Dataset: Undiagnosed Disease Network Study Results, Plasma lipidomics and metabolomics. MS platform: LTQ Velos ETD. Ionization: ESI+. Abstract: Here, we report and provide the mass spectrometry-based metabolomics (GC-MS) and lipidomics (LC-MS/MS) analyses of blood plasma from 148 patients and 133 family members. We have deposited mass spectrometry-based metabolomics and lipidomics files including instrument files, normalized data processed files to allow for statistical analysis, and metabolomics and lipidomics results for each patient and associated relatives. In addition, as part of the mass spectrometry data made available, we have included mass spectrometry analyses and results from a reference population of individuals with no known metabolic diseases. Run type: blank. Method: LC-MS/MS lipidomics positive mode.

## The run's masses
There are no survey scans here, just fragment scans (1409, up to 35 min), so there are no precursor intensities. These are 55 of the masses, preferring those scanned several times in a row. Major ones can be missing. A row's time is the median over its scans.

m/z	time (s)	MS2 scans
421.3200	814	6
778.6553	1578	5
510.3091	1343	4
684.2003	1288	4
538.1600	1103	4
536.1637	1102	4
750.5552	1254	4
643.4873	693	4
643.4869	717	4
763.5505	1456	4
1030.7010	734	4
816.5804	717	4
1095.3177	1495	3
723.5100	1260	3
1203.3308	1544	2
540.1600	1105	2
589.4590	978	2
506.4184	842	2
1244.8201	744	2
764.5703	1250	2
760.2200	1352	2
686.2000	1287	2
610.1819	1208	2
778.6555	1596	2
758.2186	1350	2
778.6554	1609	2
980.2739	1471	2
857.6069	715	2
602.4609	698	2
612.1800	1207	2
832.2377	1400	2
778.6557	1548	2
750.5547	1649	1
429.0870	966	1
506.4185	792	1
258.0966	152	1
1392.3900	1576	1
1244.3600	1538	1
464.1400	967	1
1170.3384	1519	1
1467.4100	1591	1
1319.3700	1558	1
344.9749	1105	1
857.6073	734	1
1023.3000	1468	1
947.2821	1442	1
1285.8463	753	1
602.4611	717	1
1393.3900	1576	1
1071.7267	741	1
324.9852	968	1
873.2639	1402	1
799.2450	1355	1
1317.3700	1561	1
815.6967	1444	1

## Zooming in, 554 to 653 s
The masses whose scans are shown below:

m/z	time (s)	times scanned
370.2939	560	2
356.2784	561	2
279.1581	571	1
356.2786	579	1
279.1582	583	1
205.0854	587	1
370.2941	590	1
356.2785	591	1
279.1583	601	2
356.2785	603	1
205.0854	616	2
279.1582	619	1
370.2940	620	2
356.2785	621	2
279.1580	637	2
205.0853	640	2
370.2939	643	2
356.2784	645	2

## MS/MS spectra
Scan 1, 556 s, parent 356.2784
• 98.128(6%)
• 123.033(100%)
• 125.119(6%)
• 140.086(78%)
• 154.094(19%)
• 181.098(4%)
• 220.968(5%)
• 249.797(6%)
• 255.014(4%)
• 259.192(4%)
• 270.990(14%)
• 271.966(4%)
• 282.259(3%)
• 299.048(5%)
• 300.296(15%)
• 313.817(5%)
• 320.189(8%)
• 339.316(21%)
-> Ion formula probably C20H38NO4+. This scan alone may not settle the call.

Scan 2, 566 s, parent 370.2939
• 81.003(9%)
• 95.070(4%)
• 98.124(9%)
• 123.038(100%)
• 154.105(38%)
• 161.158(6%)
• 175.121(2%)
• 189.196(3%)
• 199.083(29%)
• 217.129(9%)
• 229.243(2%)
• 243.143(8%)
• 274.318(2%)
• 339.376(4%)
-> Ion formula probably C21H40NO4+. This scan alone may not settle the call.

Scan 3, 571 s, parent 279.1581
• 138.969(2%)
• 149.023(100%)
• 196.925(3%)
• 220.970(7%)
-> Likely formula C16H22O4 ([M+H]+, ion C16H23O4+).

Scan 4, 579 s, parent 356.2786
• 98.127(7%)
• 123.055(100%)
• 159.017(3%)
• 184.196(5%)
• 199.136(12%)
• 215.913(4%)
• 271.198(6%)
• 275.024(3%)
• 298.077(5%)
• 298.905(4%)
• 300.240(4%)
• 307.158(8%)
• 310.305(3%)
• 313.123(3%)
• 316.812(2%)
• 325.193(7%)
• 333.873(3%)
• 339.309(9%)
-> Ion formula probably C20H38NO4+. This scan alone may not settle the call. Much of the strong signal is not assigned to this ion.

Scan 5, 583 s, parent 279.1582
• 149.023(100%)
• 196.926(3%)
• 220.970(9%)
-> Likely formula C16H22O4 ([M+H]+, ion C16H23O4+).

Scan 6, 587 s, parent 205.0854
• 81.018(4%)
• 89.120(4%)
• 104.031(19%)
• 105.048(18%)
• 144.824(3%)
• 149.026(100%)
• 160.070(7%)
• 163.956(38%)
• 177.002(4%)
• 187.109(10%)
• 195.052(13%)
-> Ion formula probably C12H13O3+. Much of the strong signal is not assigned to this ion.

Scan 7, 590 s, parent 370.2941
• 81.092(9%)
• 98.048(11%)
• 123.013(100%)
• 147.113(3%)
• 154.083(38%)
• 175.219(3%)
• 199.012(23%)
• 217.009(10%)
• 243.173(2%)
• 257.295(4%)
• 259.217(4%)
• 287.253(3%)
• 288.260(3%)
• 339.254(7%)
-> Ion formula probably C21H40NO4+. This scan alone may not settle the call. Much of the strong signal is not assigned to this ion.

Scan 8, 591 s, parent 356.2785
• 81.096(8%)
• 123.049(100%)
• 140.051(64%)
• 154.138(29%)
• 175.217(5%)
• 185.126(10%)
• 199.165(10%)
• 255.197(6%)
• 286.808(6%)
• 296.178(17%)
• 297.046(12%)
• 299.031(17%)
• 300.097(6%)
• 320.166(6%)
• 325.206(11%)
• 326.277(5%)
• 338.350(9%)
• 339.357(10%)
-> Ion formula probably C20H38NO4+. This scan alone may not settle the call. Much of the strong signal is not assigned to this ion.

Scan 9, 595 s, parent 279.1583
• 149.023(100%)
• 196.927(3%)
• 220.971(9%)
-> Likely formula C16H22O4 ([M+H]+, ion C16H23O4+).

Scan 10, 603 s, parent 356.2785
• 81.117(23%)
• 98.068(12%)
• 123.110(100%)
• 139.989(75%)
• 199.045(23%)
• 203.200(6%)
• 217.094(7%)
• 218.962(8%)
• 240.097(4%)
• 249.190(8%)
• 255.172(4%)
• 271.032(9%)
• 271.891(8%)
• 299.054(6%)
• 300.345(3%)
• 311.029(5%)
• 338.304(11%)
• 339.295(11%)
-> Ion formula probably C20H38NO4+. This scan alone may not settle the call. Much of the strong signal is not assigned to this ion.

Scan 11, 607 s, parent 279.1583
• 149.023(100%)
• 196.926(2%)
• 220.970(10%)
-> Likely formula C16H22O4 ([M+H]+, ion C16H23O4+). Class: Benzene and substituted derivatives.

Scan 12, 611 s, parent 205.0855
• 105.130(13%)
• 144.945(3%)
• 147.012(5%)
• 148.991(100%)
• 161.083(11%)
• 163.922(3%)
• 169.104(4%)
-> Ion formula probably C12H13O3+. This scan alone may not settle the call. Much of the strong signal is not assigned to this ion.

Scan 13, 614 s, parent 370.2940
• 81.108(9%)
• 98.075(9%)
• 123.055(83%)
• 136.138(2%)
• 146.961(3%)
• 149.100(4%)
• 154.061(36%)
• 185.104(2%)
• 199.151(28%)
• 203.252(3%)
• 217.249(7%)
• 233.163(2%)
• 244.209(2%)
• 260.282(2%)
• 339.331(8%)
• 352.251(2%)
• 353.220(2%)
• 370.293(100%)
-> Ion formula probably C21H40NO4+. This scan alone may not settle the call. Much of the strong signal is not assigned to this ion.

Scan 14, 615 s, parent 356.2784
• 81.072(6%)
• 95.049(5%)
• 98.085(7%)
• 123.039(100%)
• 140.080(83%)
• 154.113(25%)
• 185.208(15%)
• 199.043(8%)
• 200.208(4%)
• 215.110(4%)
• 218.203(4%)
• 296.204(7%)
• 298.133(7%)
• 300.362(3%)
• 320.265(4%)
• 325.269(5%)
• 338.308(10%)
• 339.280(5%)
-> Ion formula probably C20H38NO4+. Much of the strong signal is not assigned to this ion.

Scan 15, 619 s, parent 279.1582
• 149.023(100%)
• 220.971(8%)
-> Likely formula C16H22O4 ([M+H]+, ion C16H23O4+).

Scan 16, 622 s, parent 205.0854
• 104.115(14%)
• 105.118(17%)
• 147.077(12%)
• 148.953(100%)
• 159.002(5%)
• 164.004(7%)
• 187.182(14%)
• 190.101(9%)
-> Ion formula probably C12H13O3+. This scan alone may not settle the call. Much of the strong signal is not assigned to this ion.

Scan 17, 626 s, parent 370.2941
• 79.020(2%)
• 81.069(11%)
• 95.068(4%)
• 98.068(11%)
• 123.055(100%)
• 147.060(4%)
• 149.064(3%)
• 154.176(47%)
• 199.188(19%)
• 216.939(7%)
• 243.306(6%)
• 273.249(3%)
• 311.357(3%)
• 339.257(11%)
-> Ion formula probably C21H40NO4+. This scan alone may not settle the call. Much of the strong signal is not assigned to this ion.

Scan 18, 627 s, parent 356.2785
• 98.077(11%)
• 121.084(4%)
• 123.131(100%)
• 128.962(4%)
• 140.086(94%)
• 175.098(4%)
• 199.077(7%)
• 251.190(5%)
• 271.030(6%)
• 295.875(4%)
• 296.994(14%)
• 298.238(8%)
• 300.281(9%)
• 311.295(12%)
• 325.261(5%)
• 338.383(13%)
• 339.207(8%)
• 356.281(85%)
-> Ion formula probably C20H38NO4+. This scan alone may not settle the call. Much of the strong signal is not assigned to this ion.

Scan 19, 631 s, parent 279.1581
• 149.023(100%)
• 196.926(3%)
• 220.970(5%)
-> Likely formula C16H22O4 ([M+H]+, ion C16H23O4+).

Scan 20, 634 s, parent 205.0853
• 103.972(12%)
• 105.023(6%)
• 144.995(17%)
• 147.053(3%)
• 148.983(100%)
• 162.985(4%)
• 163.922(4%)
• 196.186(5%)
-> Ion formula probably C12H13O3+. This scan alone may not settle the call. Much of the strong signal is not assigned to this ion.

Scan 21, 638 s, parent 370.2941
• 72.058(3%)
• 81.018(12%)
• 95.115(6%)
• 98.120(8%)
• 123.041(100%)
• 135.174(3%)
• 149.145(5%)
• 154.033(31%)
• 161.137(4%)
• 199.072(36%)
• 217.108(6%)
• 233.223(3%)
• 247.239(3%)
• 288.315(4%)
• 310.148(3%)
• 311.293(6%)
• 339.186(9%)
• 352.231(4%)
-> Ion formula probably C21H40NO4+. Much of the strong signal is not assigned to this ion.

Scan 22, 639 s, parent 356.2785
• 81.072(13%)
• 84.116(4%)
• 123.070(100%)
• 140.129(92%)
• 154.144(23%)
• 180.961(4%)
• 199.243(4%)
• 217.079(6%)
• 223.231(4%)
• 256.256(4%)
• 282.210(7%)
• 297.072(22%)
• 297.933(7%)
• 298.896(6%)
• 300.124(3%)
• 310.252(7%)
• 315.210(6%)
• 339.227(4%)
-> Ion formula probably C20H38NO4+. This scan alone may not settle the call. Much of the strong signal is not assigned to this ion.

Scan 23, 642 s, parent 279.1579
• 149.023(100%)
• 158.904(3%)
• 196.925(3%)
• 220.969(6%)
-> Likely formula C16H22O4 ([M+H]+, ion C16H23O4+).

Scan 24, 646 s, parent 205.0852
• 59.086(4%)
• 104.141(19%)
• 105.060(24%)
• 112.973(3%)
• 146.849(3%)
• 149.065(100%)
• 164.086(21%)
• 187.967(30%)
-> Ion formula probably C12H13O3+. This scan alone may not settle the call. Much of the strong signal is not assigned to this ion.

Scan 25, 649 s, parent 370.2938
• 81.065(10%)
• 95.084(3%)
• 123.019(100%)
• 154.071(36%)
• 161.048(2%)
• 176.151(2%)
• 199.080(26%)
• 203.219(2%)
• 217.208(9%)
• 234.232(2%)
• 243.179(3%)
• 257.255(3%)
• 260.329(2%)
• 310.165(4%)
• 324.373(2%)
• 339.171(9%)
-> Ion formula probably C21H40NO4+. This scan alone may not settle the call. Much of the strong signal is not assigned to this ion.

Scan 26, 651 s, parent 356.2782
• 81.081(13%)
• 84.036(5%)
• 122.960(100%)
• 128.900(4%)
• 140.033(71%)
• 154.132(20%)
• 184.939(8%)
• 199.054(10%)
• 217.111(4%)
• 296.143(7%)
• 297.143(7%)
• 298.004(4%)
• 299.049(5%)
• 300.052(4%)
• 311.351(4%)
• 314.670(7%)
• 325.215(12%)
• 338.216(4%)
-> Ion formula probably C20H38NO4+. This scan alone may not settle the call. Much of the strong signal is not assigned to this ion.

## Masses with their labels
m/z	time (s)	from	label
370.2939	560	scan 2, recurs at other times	tentatively C21H40NO4+ (perhaps background, or a peak's tail)
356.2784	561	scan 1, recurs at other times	tentatively C20H38NO4+ (perhaps background, or a peak's tail)
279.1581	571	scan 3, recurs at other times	probably C16H22O4 [M+H]+ (perhaps background, or a peak's tail)
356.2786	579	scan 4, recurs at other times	tentatively C20H38NO4+ (the spectrum may be mixed) (perhaps background, or a peak's tail)
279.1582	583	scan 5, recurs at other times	probably C16H22O4 [M+H]+ (perhaps background, or a peak's tail)
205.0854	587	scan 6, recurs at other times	tentatively C12H13O3+ (the spectrum may be mixed) (perhaps background, or a peak's tail)
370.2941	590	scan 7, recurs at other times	tentatively C21H40NO4+ (the spectrum may be mixed) (perhaps background, or a peak's tail)
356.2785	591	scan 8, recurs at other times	tentatively C20H38NO4+ (the spectrum may be mixed) (perhaps background, or a peak's tail)
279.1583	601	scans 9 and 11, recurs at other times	probably C16H22O4 [M+H]+ (perhaps background, or a peak's tail)
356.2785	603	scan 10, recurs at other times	tentatively C20H38NO4+ (the spectrum may be mixed) (perhaps background, or a peak's tail)
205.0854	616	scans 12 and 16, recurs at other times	tentatively C12H13O3+ (the spectrum may be mixed) (perhaps background, or a peak's tail)
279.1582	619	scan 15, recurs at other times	probably C16H22O4 [M+H]+ (perhaps background, or a peak's tail)
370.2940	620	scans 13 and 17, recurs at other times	tentatively C21H40NO4+ (the spectrum may be mixed) (perhaps background, or a peak's tail)
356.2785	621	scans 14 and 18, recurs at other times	tentatively C20H38NO4+ (the spectrum may be mixed) (perhaps background, or a peak's tail)
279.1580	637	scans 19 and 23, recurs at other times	probably C16H22O4 [M+H]+ (perhaps background, or a peak's tail)
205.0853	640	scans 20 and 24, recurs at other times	tentatively C12H13O3+ (the spectrum may be mixed) (perhaps background, or a peak's tail)
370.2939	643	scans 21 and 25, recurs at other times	tentatively C21H40NO4+ (the spectrum may be mixed) (perhaps background, or a peak's tail)
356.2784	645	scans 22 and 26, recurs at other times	tentatively C20H38NO4+ (the spectrum may be mixed) (perhaps background, or a peak's tail)